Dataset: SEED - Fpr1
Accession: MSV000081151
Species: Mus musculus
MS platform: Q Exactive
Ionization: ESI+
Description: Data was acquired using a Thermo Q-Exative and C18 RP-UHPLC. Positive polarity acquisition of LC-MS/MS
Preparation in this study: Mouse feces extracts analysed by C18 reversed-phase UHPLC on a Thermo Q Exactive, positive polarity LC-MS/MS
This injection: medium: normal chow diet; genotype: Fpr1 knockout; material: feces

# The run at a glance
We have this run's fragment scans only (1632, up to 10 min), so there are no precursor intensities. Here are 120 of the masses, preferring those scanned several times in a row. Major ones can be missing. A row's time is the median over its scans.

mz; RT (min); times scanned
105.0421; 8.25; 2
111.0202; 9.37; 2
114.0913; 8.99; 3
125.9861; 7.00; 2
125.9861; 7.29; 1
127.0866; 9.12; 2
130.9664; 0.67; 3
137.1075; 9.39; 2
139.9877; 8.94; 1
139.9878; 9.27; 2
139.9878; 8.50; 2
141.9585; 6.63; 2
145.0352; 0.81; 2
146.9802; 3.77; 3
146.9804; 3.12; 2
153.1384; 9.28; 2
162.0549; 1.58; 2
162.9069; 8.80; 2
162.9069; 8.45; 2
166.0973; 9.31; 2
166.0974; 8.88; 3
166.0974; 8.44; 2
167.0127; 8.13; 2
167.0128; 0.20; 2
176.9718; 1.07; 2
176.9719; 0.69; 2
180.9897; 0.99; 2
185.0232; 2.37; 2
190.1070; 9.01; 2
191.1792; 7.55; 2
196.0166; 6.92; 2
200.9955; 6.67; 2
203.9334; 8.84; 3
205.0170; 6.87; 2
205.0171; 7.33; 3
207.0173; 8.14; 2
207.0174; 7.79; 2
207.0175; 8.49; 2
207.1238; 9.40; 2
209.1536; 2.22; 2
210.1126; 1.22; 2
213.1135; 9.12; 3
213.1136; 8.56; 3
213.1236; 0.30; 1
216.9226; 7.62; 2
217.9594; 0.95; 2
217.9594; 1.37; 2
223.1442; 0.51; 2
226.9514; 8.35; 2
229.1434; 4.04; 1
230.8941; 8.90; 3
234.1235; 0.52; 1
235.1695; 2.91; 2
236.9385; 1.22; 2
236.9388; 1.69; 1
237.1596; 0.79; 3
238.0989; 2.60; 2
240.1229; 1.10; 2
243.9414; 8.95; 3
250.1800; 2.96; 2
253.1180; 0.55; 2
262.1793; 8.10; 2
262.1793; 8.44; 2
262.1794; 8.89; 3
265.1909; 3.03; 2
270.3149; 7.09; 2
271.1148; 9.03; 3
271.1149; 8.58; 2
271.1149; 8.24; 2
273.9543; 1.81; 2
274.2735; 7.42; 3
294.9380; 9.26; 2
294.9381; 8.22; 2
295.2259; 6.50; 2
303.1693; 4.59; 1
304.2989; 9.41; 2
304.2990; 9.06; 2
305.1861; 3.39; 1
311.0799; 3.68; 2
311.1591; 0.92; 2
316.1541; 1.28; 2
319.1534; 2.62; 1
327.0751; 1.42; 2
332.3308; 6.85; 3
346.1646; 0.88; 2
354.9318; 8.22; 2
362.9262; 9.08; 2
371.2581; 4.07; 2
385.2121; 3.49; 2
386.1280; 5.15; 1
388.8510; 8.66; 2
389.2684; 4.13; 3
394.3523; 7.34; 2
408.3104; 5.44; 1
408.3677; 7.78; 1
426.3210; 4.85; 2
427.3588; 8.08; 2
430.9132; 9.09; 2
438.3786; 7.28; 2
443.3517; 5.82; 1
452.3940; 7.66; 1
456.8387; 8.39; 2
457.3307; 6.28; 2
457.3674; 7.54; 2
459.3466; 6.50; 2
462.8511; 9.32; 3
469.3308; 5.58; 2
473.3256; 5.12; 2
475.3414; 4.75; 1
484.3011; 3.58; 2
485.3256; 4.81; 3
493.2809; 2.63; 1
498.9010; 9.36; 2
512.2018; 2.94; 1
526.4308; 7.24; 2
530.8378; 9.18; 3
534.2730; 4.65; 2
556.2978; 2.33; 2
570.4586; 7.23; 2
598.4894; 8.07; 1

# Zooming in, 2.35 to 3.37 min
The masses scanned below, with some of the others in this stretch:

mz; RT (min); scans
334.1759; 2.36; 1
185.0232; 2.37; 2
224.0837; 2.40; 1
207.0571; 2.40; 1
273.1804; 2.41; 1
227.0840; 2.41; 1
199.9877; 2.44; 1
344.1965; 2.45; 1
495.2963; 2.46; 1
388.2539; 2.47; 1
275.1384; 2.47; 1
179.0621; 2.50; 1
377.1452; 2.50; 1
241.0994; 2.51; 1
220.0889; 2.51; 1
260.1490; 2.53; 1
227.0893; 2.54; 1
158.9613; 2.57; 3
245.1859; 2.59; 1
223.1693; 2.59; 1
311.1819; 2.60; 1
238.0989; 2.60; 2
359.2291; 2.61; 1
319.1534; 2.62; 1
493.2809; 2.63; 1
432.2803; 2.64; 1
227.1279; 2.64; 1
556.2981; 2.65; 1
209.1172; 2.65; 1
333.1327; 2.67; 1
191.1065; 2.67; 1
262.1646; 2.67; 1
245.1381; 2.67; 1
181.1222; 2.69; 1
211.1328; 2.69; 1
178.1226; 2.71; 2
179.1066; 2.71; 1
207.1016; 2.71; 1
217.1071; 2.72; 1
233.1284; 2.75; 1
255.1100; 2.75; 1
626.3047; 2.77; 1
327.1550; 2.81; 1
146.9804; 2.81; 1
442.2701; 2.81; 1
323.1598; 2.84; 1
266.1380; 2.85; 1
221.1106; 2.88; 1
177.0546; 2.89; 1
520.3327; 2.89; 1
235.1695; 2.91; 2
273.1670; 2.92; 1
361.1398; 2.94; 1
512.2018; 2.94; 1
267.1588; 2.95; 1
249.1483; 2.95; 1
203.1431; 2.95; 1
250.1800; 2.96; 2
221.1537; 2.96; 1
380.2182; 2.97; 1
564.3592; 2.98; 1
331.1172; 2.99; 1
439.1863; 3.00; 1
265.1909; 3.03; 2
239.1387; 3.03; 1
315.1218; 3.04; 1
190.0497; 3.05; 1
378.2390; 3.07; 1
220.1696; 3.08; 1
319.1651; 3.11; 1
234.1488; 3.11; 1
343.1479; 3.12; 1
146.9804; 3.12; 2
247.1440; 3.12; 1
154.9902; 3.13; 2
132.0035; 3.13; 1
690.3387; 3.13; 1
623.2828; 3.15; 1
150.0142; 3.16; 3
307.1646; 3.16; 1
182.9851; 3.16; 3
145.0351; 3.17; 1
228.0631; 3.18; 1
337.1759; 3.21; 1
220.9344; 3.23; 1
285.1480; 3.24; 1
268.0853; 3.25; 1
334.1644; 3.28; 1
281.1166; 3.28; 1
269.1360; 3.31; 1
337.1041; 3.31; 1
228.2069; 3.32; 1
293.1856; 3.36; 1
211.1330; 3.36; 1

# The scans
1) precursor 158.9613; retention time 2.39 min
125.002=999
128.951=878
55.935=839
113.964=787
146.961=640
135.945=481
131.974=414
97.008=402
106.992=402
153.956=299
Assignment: Reads as salt cluster ion. Estimated probability 0.80.

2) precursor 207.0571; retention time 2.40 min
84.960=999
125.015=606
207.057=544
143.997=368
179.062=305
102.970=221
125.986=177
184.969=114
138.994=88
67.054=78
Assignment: Composition C12H12ClO+; not identified further. This scan alone may not settle the call. Much of the strong signal is not assigned to this ion.

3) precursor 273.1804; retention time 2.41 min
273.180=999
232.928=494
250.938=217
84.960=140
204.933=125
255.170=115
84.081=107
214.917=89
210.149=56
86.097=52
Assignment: Tentative composition C13H25N2O4+. This scan alone may not settle the call.

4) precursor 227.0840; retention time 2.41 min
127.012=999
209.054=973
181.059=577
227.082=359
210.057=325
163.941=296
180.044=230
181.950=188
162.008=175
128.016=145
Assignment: Formula: undetermined. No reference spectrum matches.

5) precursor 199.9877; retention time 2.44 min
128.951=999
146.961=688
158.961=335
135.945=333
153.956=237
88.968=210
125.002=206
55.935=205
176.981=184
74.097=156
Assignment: Reads as inorganic or metal-containing ion. Estimated probability 0.80.

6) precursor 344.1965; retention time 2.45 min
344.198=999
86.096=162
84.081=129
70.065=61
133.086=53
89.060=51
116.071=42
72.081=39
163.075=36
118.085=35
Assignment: Tentative composition C19H26N3O3+. Another ion of the same compound would help confirm this. Estimated probability 0.60.
Assigned peaks: 70.065: C4H8N+ | 72.081: C4H10N+ | 84.081: C5H10N+ | 86.096: C5H12N+ | 116.071: C5H10NO2+ | 118.085: C5H12NO2+ | 163.075: C10H11O2+ | 344.198: C19H26N3O3+ precursor

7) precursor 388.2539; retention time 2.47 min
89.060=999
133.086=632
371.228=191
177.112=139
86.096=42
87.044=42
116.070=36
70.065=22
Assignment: [M+NH4]+ of C16H34O9, probably Octaethylene glycol, OCCOCCOCCOCCOCCOCCOCCOCCO. Estimated probability 0.90. Likely class: Organooxygen compounds.
Possible structures for C16H34O9 [M+NH4]+ (probability): Octaethylene glycol, OCCOCCOCCOCCOCCOCCOCCOCCO: 0.90 | something else: 0.10
Assigned peaks: 87.044: C4H7O2+ | 89.060: C4H9O2+ from *CCOCCO | 133.086: C6H13O3+ from *CCOCCOCCO | 177.112: C8H17O4+ from *CCOCCOCCOCCO | 371.228: C16H35O9+ (loss of NH3)

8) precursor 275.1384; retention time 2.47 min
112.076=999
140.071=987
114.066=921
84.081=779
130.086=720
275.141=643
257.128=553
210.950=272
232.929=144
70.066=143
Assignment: Precursor loses H2O to 257.128. By mass alone: 140.071 C7H10NO2+, 130.086 C6H12NO2+, 114.066 C4H8N3O+, 84.081 C5H10N+, 70.066 C4H8N+. Commonly read as 84.081 (lysine or pipecolate immonium), though other structures fit. Formula: undetermined. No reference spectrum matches.

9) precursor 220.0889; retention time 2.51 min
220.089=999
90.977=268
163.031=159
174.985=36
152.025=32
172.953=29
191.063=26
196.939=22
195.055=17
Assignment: Composition C13H15ClN+; not identified further. Another ion of the same compound would help confirm this.

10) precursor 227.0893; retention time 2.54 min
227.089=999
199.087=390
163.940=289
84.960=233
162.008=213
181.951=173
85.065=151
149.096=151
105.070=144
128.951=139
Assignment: By mass alone: 85.065 C5H9O+. Formula: undetermined. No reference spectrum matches.

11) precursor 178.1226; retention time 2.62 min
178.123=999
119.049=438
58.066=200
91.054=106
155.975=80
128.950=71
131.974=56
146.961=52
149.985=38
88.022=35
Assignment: Composition C11H16NO+; not identified further. Estimated probability 1.00.
Possible structures for C11H16NO [M]+ (probability): (2-formylphenyl)methyl-trimethylazanium, C[N+](C)(C)Cc1ccccc1C=O: 0.28 | trimethyl(phenacyl)azanium, C[N+](C)(C)CC(=O)c1ccccc1: 0.17 | (3-formylphenyl)methyl-trimethylazanium, C[N+](C)(C)Cc1cccc(C=O)c1: 0.11 | (4-formylphenyl)methyl-trimethylazanium, C[N+](C)(C)Cc1ccc(C=O)cc1: 0.07 | something else: 0.37
Assigned peaks: 58.066: C3H8N+ | 91.054: C7H7+ (loss of C4H9NO) | 119.049: C8H7O+ (loss of C3H9N) | 178.123: C11H16NO+ precursor

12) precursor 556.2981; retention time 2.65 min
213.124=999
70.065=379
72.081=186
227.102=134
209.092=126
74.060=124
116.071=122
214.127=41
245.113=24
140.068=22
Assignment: Composition C25H42N5O9+; not identified further. Estimated probability 0.99. Likely class: Polypeptides.
Assigned peaks: 70.065: C4H8N+ | 72.081: C4H10N+ | 74.060: C3H8NO+ | 116.071: C5H10NO2+ | 209.092: C10H13N2O3+ | 213.124: C10H17N2O3+ | 227.102: C10H15N2O4+

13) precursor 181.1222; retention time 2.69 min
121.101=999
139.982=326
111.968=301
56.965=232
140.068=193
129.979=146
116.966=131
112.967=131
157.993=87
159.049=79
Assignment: Composition C11H17O2+; not identified further. Much of the strong signal is not assigned to this ion.

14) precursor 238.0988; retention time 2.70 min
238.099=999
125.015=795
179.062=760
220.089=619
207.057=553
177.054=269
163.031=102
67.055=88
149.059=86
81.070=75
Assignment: Ketamine, CNC1(c2ccccc2Cl)CCCCC1=O; C13H16ClNO, [M+H]+. No standard was run. Estimated probability 0.91. Likely class: Benzene and substituted derivatives.
Possible structures for C13H16ClNO [M+H]+ (probability): Ketamine, CNC1(c2ccccc2Cl)CCCCC1=O: 0.91 | something else: 0.09
Assigned peaks: 67.055: C5H7+ | 81.070: C6H9+ | 125.015: C7H6Cl+ chlorobenzyl | 163.031: C10H8Cl+ (loss of C3H9NO) | 179.062: C11H12Cl+ (loss of C2H5NO) | 207.057: C12H12ClO+ (loss of CH5N) | 220.089: C13H15ClN+ (loss of H2O) | 238.099: C13H17ClNO+ precursor

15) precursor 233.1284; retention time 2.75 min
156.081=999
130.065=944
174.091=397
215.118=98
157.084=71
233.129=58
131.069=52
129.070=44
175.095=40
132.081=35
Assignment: [M+H]+ of C13H16N2O2; best candidate, uncertain: N-acetyl-l-tryptophanol, CC(=O)NC(CO)Cc1c[nH]c2ccccc12. Estimated probability 0.62. Likely class: Indoles and derivatives.
Possible structures for C13H16N2O2 [M+H]+ (probability): N-acetyl-l-tryptophanol, CC(=O)NC(CO)Cc1c[nH]c2ccccc12: 0.62 | something else: 0.38
Assigned peaks: 129.070: C10H9+ | 130.065: C9H8N+ | 156.081: C11H10N+ (loss of C2H7NO2) | 174.091: C11H12NO+ (loss of C2H5NO) | 215.118: C13H15N2O+ (loss of H2O) | 233.129: C13H17N2O2+ precursor

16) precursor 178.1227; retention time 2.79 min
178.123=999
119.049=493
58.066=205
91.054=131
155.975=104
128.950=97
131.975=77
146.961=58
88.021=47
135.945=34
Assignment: Composition C11H16NO+; not identified further. Estimated probability 1.00.
Possible structures for C11H16NO [M]+ (probability): (2-formylphenyl)methyl-trimethylazanium, C[N+](C)(C)Cc1ccccc1C=O: 0.28 | trimethyl(phenacyl)azanium, C[N+](C)(C)CC(=O)c1ccccc1: 0.17 | (3-formylphenyl)methyl-trimethylazanium, C[N+](C)(C)Cc1cccc(C=O)c1: 0.11 | (4-formylphenyl)methyl-trimethylazanium, C[N+](C)(C)Cc1ccc(C=O)cc1: 0.07 | something else: 0.37
Assigned peaks: 58.066: C3H8N+ | 91.054: C7H7+ (loss of C4H9NO) | 119.049: C8H7O+ (loss of C3H9N) | 178.123: C11H16NO+ precursor

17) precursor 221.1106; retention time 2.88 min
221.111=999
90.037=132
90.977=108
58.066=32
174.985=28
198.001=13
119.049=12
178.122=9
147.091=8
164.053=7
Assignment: Xylazine, Cc1cccc(C)c1NC1=NCCCS1; C12H16N2S, [M+H]+. No standard was run. Estimated probability 0.92. Likely class: Benzene and substituted derivatives.
Possible structures for C12H16N2S [M+H]+ (probability): Xylazine, Cc1cccc(C)c1NC1=NCCCS1: 0.92 | something else: 0.08
Assigned peaks: 58.066: C3H8N+ | 90.037: C3H8NS+ | 147.091: C9H11N2+ (loss of C3H6S) | 164.053: C9H10NS+ (loss of C3H7N) | 221.111: C12H17N2S+ precursor

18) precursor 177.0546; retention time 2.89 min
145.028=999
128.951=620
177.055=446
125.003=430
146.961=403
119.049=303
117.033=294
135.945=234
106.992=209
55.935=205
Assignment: Tentative composition C10H9O3+.

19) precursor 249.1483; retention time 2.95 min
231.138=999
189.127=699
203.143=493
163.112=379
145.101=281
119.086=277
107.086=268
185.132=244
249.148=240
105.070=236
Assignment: Composition C15H21O3+; not identified further. Estimated probability 1.00. Likely class: Prenol lipids.
Assigned peaks: 105.070: C8H9+ | 107.086: C8H11+ | 119.086: C9H11+ | 145.101: C11H13+ | 163.112: C11H15O+ (loss of C4H6O2) | 185.132: C14H17+ (loss of CH2O2 + H2O) | 189.127: C13H17O+ (loss of C2H4O2) | 203.143: C14H19O+ (loss of CH2O2) | 231.138: C15H19O2+ (loss of H2O) | 249.148: C15H21O3+ precursor

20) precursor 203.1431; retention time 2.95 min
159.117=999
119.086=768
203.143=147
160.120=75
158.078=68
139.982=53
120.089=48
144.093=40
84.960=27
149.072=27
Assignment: Composition C14H19O+; not identified further. Estimated probability 0.99.
Assigned peaks: 119.086: C9H11+ (loss of C5H8O) | 159.117: C12H15+ (loss of C2H4O) | 203.143: C14H19O+ precursor

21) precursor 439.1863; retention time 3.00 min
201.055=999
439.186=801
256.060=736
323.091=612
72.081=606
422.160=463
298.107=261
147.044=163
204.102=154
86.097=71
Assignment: C24H27N2O6+; most likely C24H26N2O6 as [M+H]+. No structure assigned. Estimated probability 0.85.
Assigned peaks: 72.081: C4H10N+ | 86.097: C5H12N+ | 147.044: C9H7O2+ | 201.055: C12H9O3+ | 204.102: C12H14NO2+ | 256.060: C14H10NO4+ | 298.107: C17H16NO4+ | 323.091: C19H15O5+ | 422.160: C24H24NO6+ (loss of NH3) | 439.186: C24H27N2O6+ precursor

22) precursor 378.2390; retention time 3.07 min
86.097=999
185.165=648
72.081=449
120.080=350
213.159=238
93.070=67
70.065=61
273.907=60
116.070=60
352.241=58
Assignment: C20H32N3O4+; most likely C20H31N3O4 as [M+H]+. No structure assigned. Estimated probability 0.97. Likely class: Polypeptides.
Possible structures for C20H31N3O4 [M+H]+ (probability): Ile-Val-Phe, CCC(C)C(N)C(=O)NC(C(=O)NC(Cc1ccccc1)C(=O)O)C(C)C: 0.44 | Leu-Val-Phe, CC(C)CC(N)C(=O)NC(C(=O)NC(Cc1ccccc1)C(=O)O)C(C)C: 0.04 | Val-Ile-Phe, CCC(C)C(NC(=O)C(N)C(C)C)C(=O)NC(Cc1ccccc1)C(=O)O: 0.03 | something else: 0.49
Assigned peaks: 70.065: C4H8N+ | 72.081: C4H10N+ | 86.097: C5H12N+ | 93.070: C7H9+ | 116.070: C5H10NO2+ | 120.080: C8H10N+ | 185.165: C10H21N2O+ | 213.159: C11H21N2O2+

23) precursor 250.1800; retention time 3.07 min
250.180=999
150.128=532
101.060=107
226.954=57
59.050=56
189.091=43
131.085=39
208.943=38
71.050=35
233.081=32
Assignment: Composition C15H24NO2+; not identified further. Estimated probability 1.00.
Assigned peaks: 59.050: C3H7O+ | 71.050: C4H7O+ | 101.060: C5H9O2+ | 131.085: C10H11+ | 150.128: C10H16N+ | 250.180: C15H24NO2+ precursor

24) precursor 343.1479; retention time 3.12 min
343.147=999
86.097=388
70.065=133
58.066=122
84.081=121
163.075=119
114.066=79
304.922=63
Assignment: C19H23N2O2S+; most likely C19H22N2O2S as [M+H]+. No structure assigned. This scan alone may not settle the call. Estimated probability 0.84.
Possible structures for C19H22N2O2S [M+H]+ (probability): CC(=O)c1ccc2c(c1)N(CCCN(C)C)c1ccccc1S2=O (in silico): 0.15 | something else: 0.85
Assigned peaks: 58.066: C3H8N+ | 70.065: C4H8N+ | 84.081: C5H10N+ | 86.097: C5H12N+ | 163.075: C10H11O2+ | 343.147: C19H23N2O2S+ precursor

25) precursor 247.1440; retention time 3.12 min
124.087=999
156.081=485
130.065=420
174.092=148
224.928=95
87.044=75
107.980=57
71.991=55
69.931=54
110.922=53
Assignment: Composition C14H19N2O2+; not identified further. Estimated probability 0.98. Likely class: Indoles and derivatives. This scan alone may not settle the call.
Assigned peaks: 87.044: C4H7O2+ | 130.065: C9H8N+ | 156.081: C11H10N+ (loss of C3H9NO2) | 174.092: C11H12NO+ (loss of C3H7NO)

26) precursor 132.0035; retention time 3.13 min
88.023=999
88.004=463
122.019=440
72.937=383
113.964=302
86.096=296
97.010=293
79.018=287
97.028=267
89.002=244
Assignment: Formula: undetermined. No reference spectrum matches.

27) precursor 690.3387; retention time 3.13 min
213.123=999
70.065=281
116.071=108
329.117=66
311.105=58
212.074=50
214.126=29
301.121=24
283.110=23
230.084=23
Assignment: Composition C30H52N5O11S+; not identified further. Estimated probability 0.91.
Assigned peaks: 70.065: C4H8N+ | 116.071: C5H10NO2+ | 212.074: C10H14NO2S+ | 213.123: C10H17N2O3+ | 311.105: C14H19N2O4S+

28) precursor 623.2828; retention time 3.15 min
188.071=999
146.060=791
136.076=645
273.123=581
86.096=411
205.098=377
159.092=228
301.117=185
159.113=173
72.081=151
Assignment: Tentative composition C31H39N6O8+. Estimated probability 0.76.
Assigned peaks: 72.081: C4H10N+ | 86.096: C5H12N+ | 136.076: C8H10NO+ | 146.060: C9H8NO+ | 159.092: C10H11N2+ | 159.113: C7H15N2O2+ | 188.071: C11H10NO2+ | 205.098: C11H13N2O2+ | 273.123: C15H17N2O3+

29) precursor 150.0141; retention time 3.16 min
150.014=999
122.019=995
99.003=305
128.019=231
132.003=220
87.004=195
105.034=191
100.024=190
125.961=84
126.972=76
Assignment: Precursor loses H2O to 132.003, CO to 122.019. Formula: undetermined. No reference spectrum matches.

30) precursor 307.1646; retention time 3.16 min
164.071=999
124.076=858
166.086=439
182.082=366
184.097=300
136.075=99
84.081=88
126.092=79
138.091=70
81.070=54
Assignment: Tentative composition C16H23N2O4+. This scan alone may not settle the call. Estimated probability 0.68.
Assigned peaks: 81.070: C6H9+ | 84.081: C5H10N+ | 124.076: C7H10NO+ | 126.092: C7H12NO+ | 136.075: C8H10NO+ | 138.091: C8H12NO+ | 164.071: C9H10NO2+ | 166.086: C9H12NO2+ | 182.082: C9H12NO3+ | 184.097: C9H14NO3+

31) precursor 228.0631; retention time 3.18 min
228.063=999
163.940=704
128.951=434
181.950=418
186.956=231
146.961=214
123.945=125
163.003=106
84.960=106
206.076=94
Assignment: Reads as inorganic or metal-containing ion. Estimated probability 0.80.

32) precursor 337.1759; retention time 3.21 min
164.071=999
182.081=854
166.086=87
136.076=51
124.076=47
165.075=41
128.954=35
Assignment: Tentative composition C17H25N2O5+. Another ion of the same compound would help confirm this. Estimated probability 0.87.
Assigned peaks: 124.076: C7H10NO+ | 136.076: C8H10NO+ | 164.071: C9H10NO2+ | 166.086: C9H12NO2+ | 182.081: C9H12NO3+

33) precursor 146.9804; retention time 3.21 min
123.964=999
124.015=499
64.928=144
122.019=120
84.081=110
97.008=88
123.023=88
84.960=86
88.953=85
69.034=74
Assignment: Formula: undetermined. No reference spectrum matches.

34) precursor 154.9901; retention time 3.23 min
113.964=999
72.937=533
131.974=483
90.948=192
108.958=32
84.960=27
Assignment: Reads as inorganic or metal-containing ion. Estimated probability 0.80.

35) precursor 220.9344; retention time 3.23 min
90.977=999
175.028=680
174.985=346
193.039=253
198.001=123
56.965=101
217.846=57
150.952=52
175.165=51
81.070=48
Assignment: Reads as inorganic or metal-containing ion. This scan alone may not settle the call. Estimated probability 0.78.

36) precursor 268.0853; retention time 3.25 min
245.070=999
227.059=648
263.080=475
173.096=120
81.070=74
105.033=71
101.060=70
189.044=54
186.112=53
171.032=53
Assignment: By mass alone: 81.070 C6H9+. Formula: undetermined. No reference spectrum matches.

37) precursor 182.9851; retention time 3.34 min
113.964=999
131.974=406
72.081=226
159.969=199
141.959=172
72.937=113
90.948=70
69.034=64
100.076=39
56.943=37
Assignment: Likely iron adduct ion: FeC5H7N2O2+. Estimated probability 0.82.

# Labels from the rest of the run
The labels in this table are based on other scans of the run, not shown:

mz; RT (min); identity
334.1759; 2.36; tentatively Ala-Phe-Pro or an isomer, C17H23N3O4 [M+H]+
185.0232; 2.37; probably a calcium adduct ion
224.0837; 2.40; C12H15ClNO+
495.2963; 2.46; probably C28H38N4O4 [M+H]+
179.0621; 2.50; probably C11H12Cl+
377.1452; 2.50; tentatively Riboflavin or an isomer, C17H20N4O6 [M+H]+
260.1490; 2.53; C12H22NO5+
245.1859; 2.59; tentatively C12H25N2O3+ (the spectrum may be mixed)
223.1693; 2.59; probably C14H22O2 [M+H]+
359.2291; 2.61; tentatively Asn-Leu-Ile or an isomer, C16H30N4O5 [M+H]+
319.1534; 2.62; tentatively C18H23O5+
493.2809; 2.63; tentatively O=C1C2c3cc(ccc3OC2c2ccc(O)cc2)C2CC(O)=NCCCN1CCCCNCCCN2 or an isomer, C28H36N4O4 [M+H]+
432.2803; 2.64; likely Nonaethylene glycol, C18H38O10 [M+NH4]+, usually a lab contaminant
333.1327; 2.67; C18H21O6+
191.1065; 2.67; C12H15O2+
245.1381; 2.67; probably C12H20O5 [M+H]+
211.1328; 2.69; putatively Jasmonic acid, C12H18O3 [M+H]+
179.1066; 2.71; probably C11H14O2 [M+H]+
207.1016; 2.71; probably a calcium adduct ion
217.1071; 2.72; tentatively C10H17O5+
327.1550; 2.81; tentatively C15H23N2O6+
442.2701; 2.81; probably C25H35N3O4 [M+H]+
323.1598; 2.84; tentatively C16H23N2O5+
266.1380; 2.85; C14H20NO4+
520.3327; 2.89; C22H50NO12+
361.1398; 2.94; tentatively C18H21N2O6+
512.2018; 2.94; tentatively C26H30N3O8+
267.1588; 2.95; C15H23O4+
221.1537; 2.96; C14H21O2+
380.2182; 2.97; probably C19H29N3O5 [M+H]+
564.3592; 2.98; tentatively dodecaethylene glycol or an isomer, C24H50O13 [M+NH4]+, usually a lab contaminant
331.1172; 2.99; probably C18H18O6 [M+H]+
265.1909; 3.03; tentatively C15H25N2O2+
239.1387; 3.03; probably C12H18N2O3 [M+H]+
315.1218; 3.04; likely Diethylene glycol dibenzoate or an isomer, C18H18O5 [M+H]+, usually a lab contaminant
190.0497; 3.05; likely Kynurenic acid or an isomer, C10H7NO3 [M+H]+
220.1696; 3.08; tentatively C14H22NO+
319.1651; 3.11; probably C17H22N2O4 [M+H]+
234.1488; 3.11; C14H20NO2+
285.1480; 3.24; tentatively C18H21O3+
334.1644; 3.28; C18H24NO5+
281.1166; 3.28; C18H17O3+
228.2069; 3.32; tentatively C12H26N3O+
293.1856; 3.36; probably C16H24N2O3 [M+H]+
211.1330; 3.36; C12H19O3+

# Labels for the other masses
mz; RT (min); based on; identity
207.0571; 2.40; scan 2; probably C12H12ClO+ (the spectrum may be mixed)
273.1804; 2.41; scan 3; tentatively C13H25N2O4+
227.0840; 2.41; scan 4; unlabelled
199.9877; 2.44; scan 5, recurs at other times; probably an inorganic or metal-containing ion (perhaps background, or a peak's tail)
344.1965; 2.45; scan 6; tentatively C19H26N3O3+
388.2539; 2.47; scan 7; likely Octaethylene glycol, C16H34O9 [M+NH4]+, usually a lab contaminant
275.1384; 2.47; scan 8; unlabelled
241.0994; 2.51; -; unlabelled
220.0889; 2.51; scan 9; probably C13H15ClN+
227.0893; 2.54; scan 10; unlabelled
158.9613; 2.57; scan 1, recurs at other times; probably a salt cluster ion (perhaps background, or a peak's tail)
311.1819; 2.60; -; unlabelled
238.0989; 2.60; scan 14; Ketamine, C13H16ClNO [M+H]+
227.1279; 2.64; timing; probably [M+H-H2O]+ of the molecule that gives 245.1381 (C12H20O5)
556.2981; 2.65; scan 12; C25H42N5O9+
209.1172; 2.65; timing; probably [M+H-2H2O]+ of the molecule that gives 245.1381 (C12H20O5)
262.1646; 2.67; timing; probably [M+NH4]+ of the molecule that gives 245.1381 (C12H20O5)
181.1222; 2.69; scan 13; probably C11H17O2+ (the spectrum may be mixed)
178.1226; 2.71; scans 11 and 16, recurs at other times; C11H16NO+ (perhaps background, or a peak's tail)
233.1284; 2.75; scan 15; tentatively N-acetyl-l-tryptophanol, C13H16N2O2 [M+H]+
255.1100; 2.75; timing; probably [M+Na]+ of the molecule that gives 233.1284 (tentatively N-acetyl-l-tryptophanol)
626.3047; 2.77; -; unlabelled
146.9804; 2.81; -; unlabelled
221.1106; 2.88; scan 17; Xylazine, C12H16N2S [M+H]+
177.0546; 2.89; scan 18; tentatively C10H9O3+
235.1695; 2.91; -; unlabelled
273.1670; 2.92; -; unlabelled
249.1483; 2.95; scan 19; C15H21O3+
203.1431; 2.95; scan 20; C14H19O+
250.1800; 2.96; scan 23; C15H24NO2+
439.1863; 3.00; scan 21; probably C24H26N2O6 [M+H]+
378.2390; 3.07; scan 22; probably C20H31N3O4 [M+H]+
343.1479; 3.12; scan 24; probably C19H22N2O2S [M+H]+
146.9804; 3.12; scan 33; unlabelled
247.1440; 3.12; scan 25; probably C14H19N2O2+
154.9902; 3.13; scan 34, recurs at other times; probably an inorganic or metal-containing ion (perhaps background, or a peak's tail)
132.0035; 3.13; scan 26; unlabelled
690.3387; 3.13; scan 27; C30H52N5O11S+
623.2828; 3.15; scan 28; tentatively C31H39N6O8+
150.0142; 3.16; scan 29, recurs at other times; unlabelled (perhaps background, or a peak's tail)
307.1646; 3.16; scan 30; tentatively C16H23N2O4+
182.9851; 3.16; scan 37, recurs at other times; probably an iron adduct ion (perhaps background, or a peak's tail)
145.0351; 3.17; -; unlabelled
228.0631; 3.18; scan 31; probably an inorganic or metal-containing ion
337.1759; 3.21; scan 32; tentatively C17H25N2O5+
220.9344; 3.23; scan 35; probably an inorganic or metal-containing ion
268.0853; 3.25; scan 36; unlabelled
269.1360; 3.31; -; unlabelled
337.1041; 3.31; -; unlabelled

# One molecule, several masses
- At 2.67 min, 4 masses probably come from one molecule, C12H20O5: 245.1381 [M+H]+, 262.1646 [M+NH4]+, 227.1279 [M+H-H2O]+ and 209.1172 [M+H-2H2O]+.
- At 2.75 min, 2 masses probably come from one molecule, tentatively N-acetyl-l-tryptophanol (C13H16N2O2): 233.1284 [M+H]+ and 255.1100 [M+Na]+.